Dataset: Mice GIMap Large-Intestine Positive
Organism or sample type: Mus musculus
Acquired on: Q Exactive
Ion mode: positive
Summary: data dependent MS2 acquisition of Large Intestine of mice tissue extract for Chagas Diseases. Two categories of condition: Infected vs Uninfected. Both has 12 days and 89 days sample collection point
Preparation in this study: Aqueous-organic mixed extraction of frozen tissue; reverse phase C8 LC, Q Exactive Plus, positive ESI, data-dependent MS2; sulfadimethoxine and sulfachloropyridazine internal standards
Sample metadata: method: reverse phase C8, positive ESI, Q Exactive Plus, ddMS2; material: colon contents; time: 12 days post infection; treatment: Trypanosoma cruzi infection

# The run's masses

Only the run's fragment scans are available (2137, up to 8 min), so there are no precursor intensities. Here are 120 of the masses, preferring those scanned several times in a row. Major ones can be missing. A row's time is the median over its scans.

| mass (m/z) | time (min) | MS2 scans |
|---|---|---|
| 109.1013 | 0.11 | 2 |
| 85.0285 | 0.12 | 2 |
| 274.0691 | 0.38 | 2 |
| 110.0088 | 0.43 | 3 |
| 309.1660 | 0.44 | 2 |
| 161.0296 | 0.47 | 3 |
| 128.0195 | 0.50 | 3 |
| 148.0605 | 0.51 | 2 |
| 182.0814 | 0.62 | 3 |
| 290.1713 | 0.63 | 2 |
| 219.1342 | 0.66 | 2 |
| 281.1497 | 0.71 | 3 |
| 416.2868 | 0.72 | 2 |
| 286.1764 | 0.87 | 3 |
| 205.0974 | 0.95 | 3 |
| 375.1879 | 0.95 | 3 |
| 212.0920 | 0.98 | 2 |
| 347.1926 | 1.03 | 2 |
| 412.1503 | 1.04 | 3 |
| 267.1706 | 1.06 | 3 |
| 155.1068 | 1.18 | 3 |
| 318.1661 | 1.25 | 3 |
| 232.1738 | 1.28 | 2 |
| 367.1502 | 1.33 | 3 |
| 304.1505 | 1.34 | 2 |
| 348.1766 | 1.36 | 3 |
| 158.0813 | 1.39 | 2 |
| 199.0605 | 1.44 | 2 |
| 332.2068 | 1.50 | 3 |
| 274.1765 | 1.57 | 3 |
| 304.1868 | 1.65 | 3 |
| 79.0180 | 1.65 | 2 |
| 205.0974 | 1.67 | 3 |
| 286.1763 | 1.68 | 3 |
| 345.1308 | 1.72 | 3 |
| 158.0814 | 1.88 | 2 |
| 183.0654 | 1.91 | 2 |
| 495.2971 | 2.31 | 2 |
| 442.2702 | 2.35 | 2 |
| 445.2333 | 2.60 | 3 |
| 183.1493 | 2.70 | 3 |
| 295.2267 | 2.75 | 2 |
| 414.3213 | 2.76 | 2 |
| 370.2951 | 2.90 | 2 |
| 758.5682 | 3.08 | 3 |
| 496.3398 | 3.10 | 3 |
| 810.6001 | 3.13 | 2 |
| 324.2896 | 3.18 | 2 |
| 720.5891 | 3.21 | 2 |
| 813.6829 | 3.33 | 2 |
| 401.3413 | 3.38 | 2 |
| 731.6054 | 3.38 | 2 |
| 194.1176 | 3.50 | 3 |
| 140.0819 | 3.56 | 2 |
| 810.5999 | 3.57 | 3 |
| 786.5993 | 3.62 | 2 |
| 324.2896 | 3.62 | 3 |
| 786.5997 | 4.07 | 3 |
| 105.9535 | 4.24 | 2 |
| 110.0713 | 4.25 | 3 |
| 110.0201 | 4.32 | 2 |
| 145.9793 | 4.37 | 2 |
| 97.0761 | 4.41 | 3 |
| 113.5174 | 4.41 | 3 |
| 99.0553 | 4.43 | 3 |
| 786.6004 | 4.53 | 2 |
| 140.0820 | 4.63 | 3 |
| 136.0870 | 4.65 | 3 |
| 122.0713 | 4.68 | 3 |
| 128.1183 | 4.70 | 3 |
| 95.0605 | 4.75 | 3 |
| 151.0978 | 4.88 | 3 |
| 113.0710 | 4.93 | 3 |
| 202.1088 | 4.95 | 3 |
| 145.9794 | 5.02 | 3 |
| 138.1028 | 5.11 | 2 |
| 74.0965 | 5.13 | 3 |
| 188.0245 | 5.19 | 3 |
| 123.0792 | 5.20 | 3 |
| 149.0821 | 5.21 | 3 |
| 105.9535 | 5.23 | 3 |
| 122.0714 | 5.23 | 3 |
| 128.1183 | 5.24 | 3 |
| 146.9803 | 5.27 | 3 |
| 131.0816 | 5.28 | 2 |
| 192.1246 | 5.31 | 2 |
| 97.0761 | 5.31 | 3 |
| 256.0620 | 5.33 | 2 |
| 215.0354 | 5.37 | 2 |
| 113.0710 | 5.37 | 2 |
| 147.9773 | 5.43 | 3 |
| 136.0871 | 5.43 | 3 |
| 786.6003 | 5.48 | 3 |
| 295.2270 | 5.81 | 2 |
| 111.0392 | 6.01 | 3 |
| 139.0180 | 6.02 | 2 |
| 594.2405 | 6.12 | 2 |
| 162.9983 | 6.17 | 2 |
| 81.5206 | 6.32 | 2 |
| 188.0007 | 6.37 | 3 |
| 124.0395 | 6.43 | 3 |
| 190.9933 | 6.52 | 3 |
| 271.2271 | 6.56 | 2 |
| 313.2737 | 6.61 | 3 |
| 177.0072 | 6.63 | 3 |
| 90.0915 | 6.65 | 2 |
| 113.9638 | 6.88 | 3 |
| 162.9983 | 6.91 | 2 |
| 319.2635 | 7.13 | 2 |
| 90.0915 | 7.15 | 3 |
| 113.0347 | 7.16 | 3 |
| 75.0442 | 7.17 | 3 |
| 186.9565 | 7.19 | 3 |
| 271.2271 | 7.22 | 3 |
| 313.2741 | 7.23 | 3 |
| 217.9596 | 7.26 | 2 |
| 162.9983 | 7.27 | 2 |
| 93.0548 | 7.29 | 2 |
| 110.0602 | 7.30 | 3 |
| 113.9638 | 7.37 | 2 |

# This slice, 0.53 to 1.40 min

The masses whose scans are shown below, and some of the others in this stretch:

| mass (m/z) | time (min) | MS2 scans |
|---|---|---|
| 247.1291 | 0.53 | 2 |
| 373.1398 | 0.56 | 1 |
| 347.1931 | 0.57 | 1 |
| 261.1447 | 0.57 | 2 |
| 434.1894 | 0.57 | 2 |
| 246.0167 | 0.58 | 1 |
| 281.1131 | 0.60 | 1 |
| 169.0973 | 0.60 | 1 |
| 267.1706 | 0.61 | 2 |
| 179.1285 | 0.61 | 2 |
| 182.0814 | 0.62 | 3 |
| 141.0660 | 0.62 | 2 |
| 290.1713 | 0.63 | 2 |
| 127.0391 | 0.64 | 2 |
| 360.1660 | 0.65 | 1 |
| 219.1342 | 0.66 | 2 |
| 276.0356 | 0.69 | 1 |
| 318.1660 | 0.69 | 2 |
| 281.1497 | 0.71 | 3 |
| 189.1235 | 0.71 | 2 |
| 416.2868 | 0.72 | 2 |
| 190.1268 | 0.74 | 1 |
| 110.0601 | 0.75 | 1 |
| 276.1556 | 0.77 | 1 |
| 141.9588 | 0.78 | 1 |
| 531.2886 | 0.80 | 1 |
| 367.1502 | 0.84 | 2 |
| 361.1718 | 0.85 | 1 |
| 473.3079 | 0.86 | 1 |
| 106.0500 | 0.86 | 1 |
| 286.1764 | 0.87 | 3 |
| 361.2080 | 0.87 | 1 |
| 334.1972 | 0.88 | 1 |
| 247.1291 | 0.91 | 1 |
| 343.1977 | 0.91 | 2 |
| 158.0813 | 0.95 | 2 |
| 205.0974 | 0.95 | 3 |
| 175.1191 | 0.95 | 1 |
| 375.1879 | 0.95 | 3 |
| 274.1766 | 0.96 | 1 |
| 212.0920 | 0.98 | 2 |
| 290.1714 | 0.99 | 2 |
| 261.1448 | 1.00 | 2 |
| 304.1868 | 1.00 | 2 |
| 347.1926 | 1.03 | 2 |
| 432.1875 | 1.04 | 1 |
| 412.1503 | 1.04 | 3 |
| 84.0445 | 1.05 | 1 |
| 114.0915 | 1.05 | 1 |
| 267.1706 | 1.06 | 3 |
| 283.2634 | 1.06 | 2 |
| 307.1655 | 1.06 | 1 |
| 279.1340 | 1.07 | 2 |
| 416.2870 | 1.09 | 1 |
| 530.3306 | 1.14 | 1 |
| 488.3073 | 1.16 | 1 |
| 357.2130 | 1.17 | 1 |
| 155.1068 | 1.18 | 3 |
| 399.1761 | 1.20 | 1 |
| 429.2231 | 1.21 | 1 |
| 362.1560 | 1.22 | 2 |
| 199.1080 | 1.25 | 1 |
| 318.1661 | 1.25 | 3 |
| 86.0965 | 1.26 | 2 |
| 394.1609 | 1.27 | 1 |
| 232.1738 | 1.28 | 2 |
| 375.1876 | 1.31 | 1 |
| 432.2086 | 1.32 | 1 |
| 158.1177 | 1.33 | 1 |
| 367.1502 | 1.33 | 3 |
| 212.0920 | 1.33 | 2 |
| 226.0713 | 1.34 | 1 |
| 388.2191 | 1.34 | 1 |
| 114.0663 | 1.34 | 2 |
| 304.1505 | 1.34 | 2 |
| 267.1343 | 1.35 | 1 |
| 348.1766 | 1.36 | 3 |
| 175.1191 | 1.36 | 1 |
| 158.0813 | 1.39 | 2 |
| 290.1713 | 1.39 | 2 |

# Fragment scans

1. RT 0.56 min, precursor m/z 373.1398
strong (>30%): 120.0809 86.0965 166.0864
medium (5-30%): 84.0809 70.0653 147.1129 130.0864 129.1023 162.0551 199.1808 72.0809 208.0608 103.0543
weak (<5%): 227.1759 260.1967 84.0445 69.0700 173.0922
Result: Tentative formulas, best first: C19H21N2O6+, score 0.66. Top candidate: [M+H]+ of C19H20N2O6. Under C19H21N2O6+: assigned ions: 208.0608 C10H10NO4+, 166.0864 C9H12NO2+, 162.0551 C9H8NO2+, 130.0864 C6H12NO2+, 129.1023 C6H13N2O+, 120.0809 C8H10N+, 103.0543 C8H7+, 86.0965 C5H12N+, 84.0809 C5H10N+, 84.0445 C4H6NO+, 72.0809 C4H10N+, 70.0653 C4H8N+.

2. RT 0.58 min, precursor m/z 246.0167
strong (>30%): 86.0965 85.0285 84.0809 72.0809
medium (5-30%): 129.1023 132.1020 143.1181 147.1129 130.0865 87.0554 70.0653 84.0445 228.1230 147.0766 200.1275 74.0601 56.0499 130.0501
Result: Small ions: 130.0501 C5H8NO3+, 87.0554 C3H7N2O+, 85.0285 C4H5O2+, 84.0445 C4H6NO+, 70.0653 C4H8N+, 56.0499 C3H6N+. Possible markers: 84.0445 (glutamate or glutamine fragment), 70.0653 (proline immonium).

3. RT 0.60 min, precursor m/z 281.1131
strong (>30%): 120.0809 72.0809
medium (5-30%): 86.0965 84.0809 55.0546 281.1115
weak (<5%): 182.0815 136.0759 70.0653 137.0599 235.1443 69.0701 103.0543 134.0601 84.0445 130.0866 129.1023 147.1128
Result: Likely H-phe-asp-oh, NC(Cc1ccccc1)C(=O)NC(CC(=O)O)C(=O)O or a close isomer (C13H16N2O5, [M+H]+).
Peak assignments: 281.1115 = C13H17N2O5+ precursor; 182.0815 = C9H12NO3+ loss of C4H5NO2; 137.0599 = C8H9O2+; 136.0759 = C8H10NO+; 134.0601 = C8H8NO+; 120.0809 = C8H10N+; 103.0543 = C8H7+; 86.0965 = C5H12N+; 84.0809 = C5H10N+; 72.0809 = C4H10N+; 70.0653 = C4H8N+; 69.0701 = C5H9+; 55.0546 = C4H7+

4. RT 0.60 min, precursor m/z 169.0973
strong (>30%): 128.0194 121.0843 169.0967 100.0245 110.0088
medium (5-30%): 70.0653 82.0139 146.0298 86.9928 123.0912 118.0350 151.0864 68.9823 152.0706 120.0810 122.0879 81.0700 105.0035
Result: The ion is C8H13N2O2+. This scan alone may not settle the call. Some main peaks are unassigned, so the spectrum may be mixed.

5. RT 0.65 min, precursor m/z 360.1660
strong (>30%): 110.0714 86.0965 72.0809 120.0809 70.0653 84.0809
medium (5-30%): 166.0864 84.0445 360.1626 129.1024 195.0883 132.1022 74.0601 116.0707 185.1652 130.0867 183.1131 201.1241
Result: Tentative composition C17H22N5O4+.
Chance of each structure for C17H21N5O4 [M+H]+: NC(Cc1cnc[nH]1)C(=O)NCC(=O)NC(Cc1ccccc1)C(=O)O (0.17); NCC(=O)NC(Cc1c[nH]cn1)C(=O)NC(Cc1ccccc1)C(=O)O (0.13); something else (0.70)
Peak assignments: 201.1241 = C9H17N2O3+; 195.0883 = C8H11N4O2+; 183.1131 = C9H15N2O2+; 166.0864 = C9H12NO2+; 132.1022 = C6H14NO2+; 130.0867 = C6H12NO2+; 129.1024 = C6H13N2O+; 120.0809 = C8H10N+; 116.0707 = C5H10NO2+; 110.0714 = C5H8N3+; 86.0965 = C5H12N+; 84.0809 = C5H10N+; 84.0445 = C4H6NO+; 74.0601 = C3H8NO+; 72.0809 = C4H10N+; 70.0653 = C4H8N+

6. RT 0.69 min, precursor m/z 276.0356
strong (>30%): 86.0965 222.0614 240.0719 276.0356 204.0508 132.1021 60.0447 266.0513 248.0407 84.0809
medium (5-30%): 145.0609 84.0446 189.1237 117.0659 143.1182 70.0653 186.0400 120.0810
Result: Mass differences fit CO to 248.0407. Small ions: 84.0446 C4H6NO+, 70.0653 C4H8N+, 60.0447 C2H6NO+. Possible markers: 84.0446 (glutamate or glutamine fragment), 70.0653 (proline immonium).

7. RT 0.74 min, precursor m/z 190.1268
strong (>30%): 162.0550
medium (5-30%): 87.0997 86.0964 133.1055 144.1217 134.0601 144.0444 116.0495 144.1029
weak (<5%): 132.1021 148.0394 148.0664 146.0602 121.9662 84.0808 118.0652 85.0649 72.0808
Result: The ion is C8H17N2O3+. What was isolated is the M+1 isotope of that ion.

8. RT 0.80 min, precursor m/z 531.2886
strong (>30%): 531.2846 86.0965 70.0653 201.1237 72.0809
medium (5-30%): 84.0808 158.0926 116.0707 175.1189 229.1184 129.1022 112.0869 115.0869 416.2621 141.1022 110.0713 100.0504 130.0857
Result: Small ions: 158.0926 C6H12N3O2+, 141.1022 C7H13N2O+, 129.1022 C6H13N2O+, 116.0707 C5H10NO2+, 115.0869 C5H11N2O+, 112.0869 C5H10N3+, 110.0713 C5H8N3+, 100.0504 C3H6N3O+, 86.0965 C5H12N+, 84.0808 C5H10N+, 72.0809 C4H10N+, 70.0653 C4H8N+. Possible markers: 86.0965 (leucine or isoleucine immonium), 84.0808 (lysine or pipecolate immonium), 70.0653 (proline immonium).

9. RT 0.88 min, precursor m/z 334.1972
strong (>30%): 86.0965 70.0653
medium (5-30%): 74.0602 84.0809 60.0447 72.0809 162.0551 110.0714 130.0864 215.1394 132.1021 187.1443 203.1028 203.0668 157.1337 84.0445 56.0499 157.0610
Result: Ion C14H28N3O6+, likely [M+H]+ of C14H27N3O6; structure open.
Chance of each structure for C14H27N3O6 [M+H]+: Ile-Thr-Thr, CCC(C)C(N)C(=O)NC(C(=O)NC(C(=O)O)C(C)O)C(C)O (0.18); something else (0.82)
Peak assignments: 215.1394 = C10H19N2O3+; 203.1028 = C8H15N2O4+; 203.0668 = C7H11N2O5+; 187.1443 = C9H19N2O2+; 162.0551 = C9H8NO2+; 157.1337 = C8H17N2O+; 157.0610 = C6H9N2O3+; 132.1021 = C6H14NO2+; 130.0864 = C6H12NO2+; 110.0714 = C5H8N3+; 86.0965 = C5H12N+; 84.0809 = C5H10N+; 84.0445 = C4H6NO+; 74.0602 = C3H8NO+; 72.0809 = C4H10N+; 70.0653 = C4H8N+; 60.0447 = C2H6NO+; 56.0499 = C3H6N+

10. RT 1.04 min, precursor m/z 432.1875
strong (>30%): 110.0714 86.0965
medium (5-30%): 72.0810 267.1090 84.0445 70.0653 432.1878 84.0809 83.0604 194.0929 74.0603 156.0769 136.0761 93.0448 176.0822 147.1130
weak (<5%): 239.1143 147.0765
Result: Tentatively NC(Cc1cnc[nH]1)C(=O)NC(CCC(=O)O)C(=O)NC(Cc1ccccc1)C(=O)O or a related isomer (C20H25N5O6, [M+H]+). Class: Polypeptides.
Peak assignments: 432.1878 = C20H26N5O6+ precursor; 267.1090 = C11H15N4O4+; 239.1143 = C10H15N4O3+; 194.0929 = C9H12N3O2+; 176.0822 = C9H10N3O+; 156.0769 = C6H10N3O2+; 147.1130 = C6H15N2O2+; 147.0765 = C5H11N2O3+; 136.0761 = C8H10NO+; 110.0714 = C5H8N3+; 93.0448 = C5H5N2+; 86.0965 = C5H12N+; 84.0809 = C5H10N+; 84.0445 = C4H6NO+; 83.0604 = C4H7N2+; 74.0603 = C3H8NO+; 72.0810 = C4H10N+; 70.0653 = C4H8N+

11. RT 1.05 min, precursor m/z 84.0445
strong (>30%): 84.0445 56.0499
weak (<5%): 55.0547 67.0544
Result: Ion C4H6NO+, likely [M+H]+ of C4H5NO; structure open.
Peak assignments: 84.0445 = C4H6NO+ precursor; 56.0499 = C3H6N+ loss of CO

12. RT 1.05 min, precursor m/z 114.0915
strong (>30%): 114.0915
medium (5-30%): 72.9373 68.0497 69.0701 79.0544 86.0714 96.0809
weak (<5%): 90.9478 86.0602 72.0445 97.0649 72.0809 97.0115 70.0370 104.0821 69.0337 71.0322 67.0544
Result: [M+H]+ of C6H11NO; best candidate, uncertain: Caprolactam, OC1=NCCCCC1.
Chance of each structure: Caprolactam, OC1=NCCCCC1 as [M+H]+ (0.68); Aminocaproic acid, NCCCCCC(=O)O as [M+H-H2O]+ (0.04); something else (0.28)
Peak assignments: 114.0915 = C6H12NO+ precursor; 97.0649 = C6H9O+ loss of NH3; 96.0809 = C6H10N+ loss of H2O; 86.0602 = C4H8NO+ loss of C2H4; 79.0544 = C6H7+ loss of H2O + NH3; 72.0809 = C4H10N+ loss of C2H2O; 72.0445 = C3H6NO+ loss of C3H6; 69.0701 = C5H9+ loss of CH3NO; 69.0337 = C4H5O+ loss of C2H7N; 68.0497 = C4H6N+ loss of C2H6O; 67.0544 = C5H7+ loss of CH5NO

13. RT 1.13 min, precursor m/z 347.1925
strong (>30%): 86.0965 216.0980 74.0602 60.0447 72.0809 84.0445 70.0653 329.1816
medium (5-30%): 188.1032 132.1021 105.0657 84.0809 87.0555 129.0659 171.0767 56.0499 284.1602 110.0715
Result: Tentatively Ser-Gln-Ile, CCC(C)C(NC(=O)C(CCC(N)=O)NC(=O)C(N)CO)C(=O)O or a related isomer (C14H26N4O6, [M+H]+). Class: Carboxylic acids and derivatives.
Chance of each structure for C14H26N4O6 [M+H]+: Ser-Gln-Ile, CCC(C)C(NC(=O)C(CCC(N)=O)NC(=O)C(N)CO)C(=O)O (0.13); Ser-Gln-Leu, CC(C)CC(NC(=O)C(CCC(N)=O)NC(=O)C(N)CO)C(=O)O (0.10); something else (0.77)
Peak assignments: 329.1816 = C14H25N4O5+ loss of H2O; 284.1602 = C13H22N3O4+ loss of CH5NO2; 216.0980 = C8H14N3O4+; 188.1032 = C7H14N3O3+; 171.0767 = C7H11N2O3+; 132.1021 = C6H14NO2+; 129.0659 = C5H9N2O2+; 110.0715 = C5H8N3+; 105.0657 = C3H9N2O2+; 87.0555 = C3H7N2O+; 86.0965 = C5H12N+; 84.0809 = C5H10N+; 84.0445 = C4H6NO+; 74.0602 = C3H8NO+; 72.0809 = C4H10N+; 70.0653 = C4H8N+; 60.0447 = C2H6NO+; 56.0499 = C3H6N+

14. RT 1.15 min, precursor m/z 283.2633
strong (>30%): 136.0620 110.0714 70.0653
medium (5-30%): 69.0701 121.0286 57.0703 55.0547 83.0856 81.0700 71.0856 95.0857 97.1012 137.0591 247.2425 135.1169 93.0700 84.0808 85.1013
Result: Mass differences fit 2 H2O to 247.2425. Small ions: 97.1012 C7H13+, 95.0857 C7H11+, 85.1013 C6H13+, 83.0856 C6H11+, 81.0700 C6H9+, 71.0856 C5H11+, 70.0653 C4H8N+, 69.0701 C5H9+, 57.0703 C4H9+, 55.0547 C4H7+. Possible markers: 70.0653 (proline immonium).

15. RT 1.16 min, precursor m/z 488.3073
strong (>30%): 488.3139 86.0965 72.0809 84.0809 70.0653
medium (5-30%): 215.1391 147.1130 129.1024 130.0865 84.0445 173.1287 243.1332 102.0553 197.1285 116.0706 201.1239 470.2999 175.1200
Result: Small ions: 173.1287 C8H17N2O2+, 147.1130 C6H15N2O2+, 130.0865 C6H12NO2+, 129.1024 C6H13N2O+, 116.0706 C5H10NO2+, 102.0553 C4H8NO2+, 86.0965 C5H12N+, 84.0809 C5H10N+, 84.0445 C4H6NO+, 72.0809 C4H10N+, 70.0653 C4H8N+. Possible markers: 86.0965 (leucine or isoleucine immonium), 84.0809 (lysine or pipecolate immonium), 84.0445 (glutamate or glutamine fragment). Tentative formulas, best first: C22H42N5O7+, score 0.29.

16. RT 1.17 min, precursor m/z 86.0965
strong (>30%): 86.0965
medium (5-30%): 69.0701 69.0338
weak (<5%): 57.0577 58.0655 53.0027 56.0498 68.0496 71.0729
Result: Ion C5H12N+, likely [M+H]+ of C5H11N; structure open.
Chance of each structure for C5H11N [M+H]+: pentan-2-imine, CCCC(C)=N (0.06); Piperidine, C1CCNCC1 (0.06); something else (0.88)
Peak assignments: 86.0965 = C5H12N+ precursor; 69.0701 = C5H9+ loss of NH3; 58.0655 = C3H8N+ loss of C2H4; 56.0498 = C3H6N+ loss of C2H6

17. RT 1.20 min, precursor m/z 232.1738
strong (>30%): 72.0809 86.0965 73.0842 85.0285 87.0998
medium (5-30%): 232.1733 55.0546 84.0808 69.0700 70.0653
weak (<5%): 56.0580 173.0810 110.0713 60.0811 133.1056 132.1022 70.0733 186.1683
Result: Tentatively ValylIsoleucine, CCC(C)C(NC(=O)C(N)C(C)C)C(=O)O or a related isomer (C11H22N2O3, [M+H]+). What was isolated is the M+1 isotope of that ion.

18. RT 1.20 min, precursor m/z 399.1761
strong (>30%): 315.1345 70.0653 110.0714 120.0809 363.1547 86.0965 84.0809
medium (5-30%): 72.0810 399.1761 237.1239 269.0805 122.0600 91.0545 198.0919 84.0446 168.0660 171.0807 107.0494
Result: Mass differences fit 2 H2O to 363.1547, C6H10O5 to 237.1239. Small ions: 168.0660 C8H10NO3+, 122.0600 C7H8NO+, 120.0809 C8H10N+, 110.0714 C5H8N3+, 107.0494 C7H7O+, 91.0545 C7H7+, 86.0965 C5H12N+, 84.0809 C5H10N+, 84.0446 C4H6NO+, 72.0810 C4H10N+, 70.0653 C4H8N+. Possible markers: 120.0809 (phenylalanine immonium), 110.0714 (histidine immonium), 91.0545 (benzyl or tropylium).

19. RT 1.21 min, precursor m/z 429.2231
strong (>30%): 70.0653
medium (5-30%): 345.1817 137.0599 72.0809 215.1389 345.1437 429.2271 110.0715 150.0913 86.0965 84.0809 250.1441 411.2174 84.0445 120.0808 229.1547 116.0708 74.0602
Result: Tentative formulas, best first: C20H33N2O8+, score 0.57. Under C20H33N2O8+: fragment formulas: 345.1817 C19H25N2O4+, 345.1437 C18H21N2O5+, 250.1441 C14H20NO3+, 229.1547 C11H21N2O3+, 215.1389 C10H19N2O3+, 150.0913 C9H12NO+, 137.0599 C8H9O2+, 120.0808 C8H10N+, 116.0708 C5H10NO2+, 86.0965 C5H12N+, 84.0809 C5H10N+, 84.0445 C4H6NO+, 74.0602 C3H8NO+, 72.0809 C4H10N+, 70.0653 C4H8N+.

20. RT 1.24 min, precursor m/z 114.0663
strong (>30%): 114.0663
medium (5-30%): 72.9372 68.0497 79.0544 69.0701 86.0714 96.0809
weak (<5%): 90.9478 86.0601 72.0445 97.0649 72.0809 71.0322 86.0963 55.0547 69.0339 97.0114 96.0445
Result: The ion is C4H8N3O+.

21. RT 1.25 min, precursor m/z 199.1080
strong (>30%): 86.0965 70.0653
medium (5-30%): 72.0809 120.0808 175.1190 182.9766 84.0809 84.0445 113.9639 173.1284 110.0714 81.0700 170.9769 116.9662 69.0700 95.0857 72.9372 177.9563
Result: Tentative composition C9H15N2O3+.
Peak assignments: 120.0808 = C8H10N+ loss of CH5NO3; 95.0857 = C7H11+; 86.0965 = C5H12N+; 84.0809 = C5H10N+; 84.0445 = C4H6NO+; 81.0700 = C6H9+; 72.0809 = C4H10N+; 70.0653 = C4H8N+; 69.0700 = C5H9+

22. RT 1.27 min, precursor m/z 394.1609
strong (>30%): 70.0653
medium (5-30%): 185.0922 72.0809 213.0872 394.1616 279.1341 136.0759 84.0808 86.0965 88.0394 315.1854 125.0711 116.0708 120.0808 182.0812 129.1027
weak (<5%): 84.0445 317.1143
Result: Tentatively Asp-Pro-Tyr, NC(CC(=O)O)C(=O)N1CCCC1C(=O)NC(Cc1ccc(O)cc1)C(=O)O or a related isomer (C18H23N3O7, [M+H]+).
Chance of each structure for C18H23N3O7 [M+H]+: Asp-Pro-Tyr, NC(CC(=O)O)C(=O)N1CCCC1C(=O)NC(Cc1ccc(O)cc1)C(=O)O (0.38); Asp-Tyr-Pro, NC(CC(=O)O)C(=O)NC(Cc1ccc(O)cc1)C(=O)N1CCCC1C(=O)O (0.03); something else (0.59)
Peak assignments: 394.1616 = C18H24N3O7+ precursor; 317.1143 = C16H17N2O5+ loss of C2H7NO2; 279.1341 = C14H19N2O4+; 213.0872 = C9H13N2O4+; 185.0922 = C8H13N2O3+; 182.0812 = C9H12NO3+; 136.0759 = C8H10NO+; 129.1027 = C6H13N2O+; 125.0711 = C6H9N2O+; 120.0808 = C8H10N+; 116.0708 = C5H10NO2+; 88.0394 = C3H6NO2+; 86.0965 = C5H12N+; 84.0808 = C5H10N+; 84.0445 = C4H6NO+; 72.0809 = C4H10N+; 70.0653 = C4H8N+

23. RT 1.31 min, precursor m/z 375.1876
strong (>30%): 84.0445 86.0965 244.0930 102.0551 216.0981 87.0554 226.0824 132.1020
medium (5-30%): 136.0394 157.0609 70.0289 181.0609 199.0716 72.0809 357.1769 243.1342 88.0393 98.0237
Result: Tentatively Asn-Glu-Ile, CCC(C)C(NC(=O)C(CCC(=O)O)NC(=O)C(N)CC(N)=O)C(=O)O or a related isomer (C15H26N4O7, [M+H]+).
Chance of each structure for C15H26N4O7 [M+H]+: Asn-Glu-Ile, CCC(C)C(NC(=O)C(CCC(=O)O)NC(=O)C(N)CC(N)=O)C(=O)O (0.34); Asn-Glu-Leu, CC(C)CC(NC(=O)C(CCC(=O)O)NC(=O)C(N)CC(N)=O)C(=O)O (0.03); something else (0.63)
Peak assignments: 357.1769 = C15H25N4O6+ loss of H2O; 244.0930 = C9H14N3O5+; 243.1342 = C11H19N2O4+; 226.0824 = C9H12N3O4+; 216.0981 = C8H14N3O4+; 199.0716 = C8H11N2O4+; 181.0609 = C8H9N2O3+; 157.0609 = C6H9N2O3+; 136.0394 = C7H6NO2+; 132.1020 = C6H14NO2+; 102.0551 = C4H8NO2+; 98.0237 = C4H4NO2+; 88.0393 = C3H6NO2+; 87.0554 = C3H7N2O+; 86.0965 = C5H12N+; 84.0445 = C4H6NO+; 72.0809 = C4H10N+; 70.0289 = C3H4NO+

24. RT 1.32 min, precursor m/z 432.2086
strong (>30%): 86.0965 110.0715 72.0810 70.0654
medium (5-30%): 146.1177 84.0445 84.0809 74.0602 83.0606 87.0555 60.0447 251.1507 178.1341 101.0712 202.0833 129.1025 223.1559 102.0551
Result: Ion C17H30N5O8+, likely [M+H]+ of C17H29N5O8; structure open. This scan alone may not settle the call.
Peak assignments: 251.1507 = C12H19N4O2+; 223.1559 = C11H19N4O+; 202.0833 = C7H12N3O4+; 178.1341 = C10H16N3+; 146.1177 = C7H16NO2+; 129.1025 = C6H13N2O+; 110.0715 = C5H8N3+; 102.0551 = C4H8NO2+; 101.0712 = C4H9N2O+; 87.0555 = C3H7N2O+; 86.0965 = C5H12N+; 84.0809 = C5H10N+; 84.0445 = C4H6NO+; 83.0606 = C4H7N2+; 74.0602 = C3H8NO+; 72.0810 = C4H10N+; 70.0654 = C4H8N+; 60.0447 = C2H6NO+

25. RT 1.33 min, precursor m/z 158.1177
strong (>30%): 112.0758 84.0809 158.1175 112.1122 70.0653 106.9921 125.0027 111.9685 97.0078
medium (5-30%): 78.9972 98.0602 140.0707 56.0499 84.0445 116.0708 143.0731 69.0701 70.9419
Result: Ion C8H16NO2+, likely [M+H]+ of C8H15NO2; structure open.
Peak assignments: 158.1175 = C8H16NO2+ precursor; 116.0708 = C5H10NO2+ loss of C3H6; 112.1122 = C7H14N+ loss of CH2O2; 112.0758 = C6H10NO+ loss of C2H6O; 98.0602 = C5H8NO+ loss of C3H8O; 84.0809 = C5H10N+ loss of C3H6O2; 84.0445 = C4H6NO+ loss of C4H10O; 70.0653 = C4H8N+ loss of C4H8O2; 69.0701 = C5H9+ loss of C3H7NO2; 56.0499 = C3H6N+

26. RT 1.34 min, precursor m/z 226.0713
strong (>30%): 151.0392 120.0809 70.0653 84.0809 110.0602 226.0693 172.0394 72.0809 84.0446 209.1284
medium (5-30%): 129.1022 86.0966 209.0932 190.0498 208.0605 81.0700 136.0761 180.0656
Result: Ion C10H12NO5+, likely [M+H]+ of C10H11NO5; structure open. Class: Carboxylic acids and derivatives.
Chance of each structure for C10H11NO5 [M+H]+: 3-Methoxy-4-hydroxyhippuric acid, COc1cc(C(=O)NCC(=O)O)ccc1O (0.33); something else (0.67)
Peak assignments: 226.0693 = C10H12NO5+ precursor; 208.0605 = C10H10NO4+ loss of H2O; 190.0498 = C10H8NO3+ loss of 2 H2O; 180.0656 = C9H10NO3+ loss of CH2O2; 172.0394 = C10H6NO2+ loss of 3 H2O; 151.0392 = C8H7O3+ loss of C2H5NO2; 136.0761 = C8H10NO+ loss of C2H2O4; 120.0809 = C8H10N+; 110.0602 = C6H8NO+; 84.0446 = C4H6NO+; 81.0700 = C6H9+; 70.0653 = C4H8N+

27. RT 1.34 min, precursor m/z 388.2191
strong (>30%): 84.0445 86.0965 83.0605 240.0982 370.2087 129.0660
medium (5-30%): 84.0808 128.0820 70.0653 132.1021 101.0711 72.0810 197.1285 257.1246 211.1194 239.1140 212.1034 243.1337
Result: Ion C16H30N5O6+, likely [M+H]+ of C16H29N5O6; structure open. Class: Polypeptides.
Chance of each structure for C16H29N5O6 [M+H]+: Gln-Gln-Leu, CC(C)CC(NC(=O)C(CCC(N)=O)NC(=O)C(N)CCC(N)=O)C(=O)O (0.43); Gln-Gln-Ile, CCC(C)C(NC(=O)C(CCC(N)=O)NC(=O)C(N)CCC(N)=O)C(=O)O (0.10); something else (0.47)
Peak assignments: 370.2087 = C16H28N5O5+ loss of H2O; 257.1246 = C10H17N4O4+; 243.1337 = C11H19N2O4+; 240.0982 = C10H14N3O4+; 239.1140 = C10H15N4O3+; 212.1034 = C9H14N3O3+; 211.1194 = C9H15N4O2+; 197.1285 = C10H17N2O2+; 132.1021 = C6H14NO2+; 129.0660 = C5H9N2O2+; 128.0820 = C5H10N3O+; 101.0711 = C4H9N2O+; 86.0965 = C5H12N+; 84.0808 = C5H10N+; 84.0445 = C4H6NO+; 83.0605 = C4H7N2+; 72.0810 = C4H10N+; 70.0653 = C4H8N+

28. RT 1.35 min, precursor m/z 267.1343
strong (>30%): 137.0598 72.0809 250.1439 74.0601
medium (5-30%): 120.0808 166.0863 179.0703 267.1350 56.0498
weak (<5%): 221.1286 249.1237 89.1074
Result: Tentative composition C13H19N2O4+.
Peak assignments: 267.1350 = C13H19N2O4+ precursor; 179.0703 = C10H11O3+ loss of C3H8N2O; 166.0863 = C9H12NO2+; 137.0598 = C8H9O2+; 120.0808 = C8H10N+; 74.0601 = C3H8NO+; 72.0809 = C4H10N+; 56.0498 = C3H6N+

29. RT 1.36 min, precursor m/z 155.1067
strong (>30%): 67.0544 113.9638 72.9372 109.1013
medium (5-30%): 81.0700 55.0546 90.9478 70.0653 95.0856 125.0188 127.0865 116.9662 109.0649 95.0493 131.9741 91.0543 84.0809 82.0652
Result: Mass differences fit CH2O2 to 109.1013, C2H4O2 to 95.0856. Small ions: 127.0865 C6H11N2O+, 109.1013 C8H13+, 109.0649 C7H9O+, 95.0856 C7H11+, 95.0493 C6H7O+, 84.0809 C5H10N+, 82.0652 C5H8N+, 81.0700 C6H9+, 67.0544 C5H7+, 55.0546 C4H7+.

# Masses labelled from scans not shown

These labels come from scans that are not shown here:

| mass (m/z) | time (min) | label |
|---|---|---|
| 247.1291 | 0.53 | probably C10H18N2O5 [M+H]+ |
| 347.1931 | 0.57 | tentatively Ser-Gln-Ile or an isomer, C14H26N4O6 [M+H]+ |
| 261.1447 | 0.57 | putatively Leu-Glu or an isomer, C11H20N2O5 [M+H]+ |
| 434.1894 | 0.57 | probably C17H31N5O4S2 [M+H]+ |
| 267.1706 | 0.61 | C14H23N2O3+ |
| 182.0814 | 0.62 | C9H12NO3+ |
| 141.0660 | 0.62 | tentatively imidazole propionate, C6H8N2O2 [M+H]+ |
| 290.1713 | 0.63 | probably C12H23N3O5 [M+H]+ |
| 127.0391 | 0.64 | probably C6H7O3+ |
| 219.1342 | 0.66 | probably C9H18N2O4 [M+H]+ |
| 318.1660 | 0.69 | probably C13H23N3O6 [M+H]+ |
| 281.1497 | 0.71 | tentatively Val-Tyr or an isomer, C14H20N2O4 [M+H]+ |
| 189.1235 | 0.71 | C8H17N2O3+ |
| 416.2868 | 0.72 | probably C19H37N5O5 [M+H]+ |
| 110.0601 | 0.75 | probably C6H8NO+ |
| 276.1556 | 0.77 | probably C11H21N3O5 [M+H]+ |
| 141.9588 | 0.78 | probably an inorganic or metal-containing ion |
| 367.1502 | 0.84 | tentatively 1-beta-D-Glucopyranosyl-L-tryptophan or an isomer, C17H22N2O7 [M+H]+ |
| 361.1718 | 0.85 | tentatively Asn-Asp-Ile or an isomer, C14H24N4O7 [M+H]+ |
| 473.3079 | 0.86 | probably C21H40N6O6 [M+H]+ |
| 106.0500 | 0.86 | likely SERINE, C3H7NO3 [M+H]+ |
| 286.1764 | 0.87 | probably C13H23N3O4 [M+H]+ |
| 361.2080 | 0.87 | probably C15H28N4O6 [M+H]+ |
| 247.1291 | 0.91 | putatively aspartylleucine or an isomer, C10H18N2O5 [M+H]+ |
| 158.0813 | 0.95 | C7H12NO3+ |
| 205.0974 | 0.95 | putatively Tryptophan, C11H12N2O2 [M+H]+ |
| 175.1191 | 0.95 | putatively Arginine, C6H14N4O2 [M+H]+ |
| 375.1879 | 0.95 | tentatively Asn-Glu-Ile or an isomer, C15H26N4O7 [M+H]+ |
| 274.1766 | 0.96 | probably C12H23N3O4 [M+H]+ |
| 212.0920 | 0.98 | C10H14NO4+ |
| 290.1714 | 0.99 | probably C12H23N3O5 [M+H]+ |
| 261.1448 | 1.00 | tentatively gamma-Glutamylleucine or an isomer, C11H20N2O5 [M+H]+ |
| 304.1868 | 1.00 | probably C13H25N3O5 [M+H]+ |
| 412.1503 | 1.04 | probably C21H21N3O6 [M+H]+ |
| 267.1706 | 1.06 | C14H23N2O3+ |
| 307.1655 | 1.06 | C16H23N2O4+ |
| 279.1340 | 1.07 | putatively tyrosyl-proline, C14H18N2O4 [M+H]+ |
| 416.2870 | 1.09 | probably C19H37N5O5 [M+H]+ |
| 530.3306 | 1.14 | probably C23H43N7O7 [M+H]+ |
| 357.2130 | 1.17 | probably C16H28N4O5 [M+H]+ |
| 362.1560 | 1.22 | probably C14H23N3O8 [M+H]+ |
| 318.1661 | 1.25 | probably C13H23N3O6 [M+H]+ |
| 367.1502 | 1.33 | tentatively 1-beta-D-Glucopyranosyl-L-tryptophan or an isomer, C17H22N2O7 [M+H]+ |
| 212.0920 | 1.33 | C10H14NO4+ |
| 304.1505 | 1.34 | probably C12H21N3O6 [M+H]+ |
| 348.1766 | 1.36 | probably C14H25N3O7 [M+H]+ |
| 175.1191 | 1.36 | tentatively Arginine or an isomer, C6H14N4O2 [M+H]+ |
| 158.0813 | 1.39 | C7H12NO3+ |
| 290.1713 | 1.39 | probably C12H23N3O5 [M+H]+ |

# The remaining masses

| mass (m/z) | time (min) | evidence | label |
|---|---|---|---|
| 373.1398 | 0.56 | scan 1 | unknown |
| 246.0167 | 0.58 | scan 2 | unknown |
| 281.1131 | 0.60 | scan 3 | likely H-phe-asp-oh or an isomer, C13H16N2O5 [M+H]+ |
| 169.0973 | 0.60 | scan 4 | probably C8H13N2O2+ (the spectrum may be mixed) |
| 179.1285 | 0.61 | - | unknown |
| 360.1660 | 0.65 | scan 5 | tentatively C17H22N5O4+ |
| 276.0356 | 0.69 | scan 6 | unknown |
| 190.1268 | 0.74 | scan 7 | perhaps an isotope peak of C8H17N2O3+ |
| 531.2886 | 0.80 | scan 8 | unknown |
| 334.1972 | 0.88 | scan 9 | probably C14H27N3O6 [M+H]+ |
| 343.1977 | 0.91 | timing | probably [M+H-H2O]+ of the molecule that gives 361.2080 (C15H28N4O6) |
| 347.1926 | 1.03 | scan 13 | tentatively Ser-Gln-Ile or an isomer, C14H26N4O6 [M+H]+ |
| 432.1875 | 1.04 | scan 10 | tentatively NC(Cc1cnc[nH]1)C(=O)NC(CCC(=O)O)C(=O)NC(Cc1ccccc1)C(=O)O or an isomer, C20H25N5O6 [M+H]+ |
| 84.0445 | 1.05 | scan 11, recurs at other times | probably C4H5NO [M+H]+ (perhaps background, or a peak's tail) |
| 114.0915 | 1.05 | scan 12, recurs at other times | tentatively Caprolactam, C6H11NO [M+H]+, usually a lab contaminant (perhaps background, or a peak's tail) |
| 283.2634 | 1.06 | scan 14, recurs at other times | unknown (perhaps background, or a peak's tail) |
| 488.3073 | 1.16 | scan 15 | unknown |
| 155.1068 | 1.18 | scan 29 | unknown |
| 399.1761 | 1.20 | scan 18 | unknown |
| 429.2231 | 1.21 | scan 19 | unknown |
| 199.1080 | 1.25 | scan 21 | tentatively C9H15N2O3+ |
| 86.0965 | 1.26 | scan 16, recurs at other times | probably C5H11N [M+H]+ (perhaps background, or a peak's tail) |
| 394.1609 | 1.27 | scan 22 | tentatively Asp-Pro-Tyr or an isomer, C18H23N3O7 [M+H]+ |
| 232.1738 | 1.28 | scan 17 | perhaps an isotope peak of C11H23N2O3+ |
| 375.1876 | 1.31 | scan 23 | tentatively Asn-Glu-Ile or an isomer, C15H26N4O7 [M+H]+ |
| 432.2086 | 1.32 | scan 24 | probably C17H29N5O8 [M+H]+ |
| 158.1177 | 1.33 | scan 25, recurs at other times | probably C8H15NO2 [M+H]+ (perhaps background, or a peak's tail) |
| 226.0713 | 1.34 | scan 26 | probably C10H11NO5 [M+H]+ |
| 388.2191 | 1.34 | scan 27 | probably C16H29N5O6 [M+H]+ |
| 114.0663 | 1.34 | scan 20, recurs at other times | probably C4H8N3O+ (perhaps background, or a peak's tail) |
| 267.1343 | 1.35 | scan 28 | tentatively C13H19N2O4+ |

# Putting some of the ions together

- At 0.87 min, 2 masses probably come from one molecule, C15H28N4O6: 361.2080 [M+H]+ and 343.1977 [M+H-H2O]+.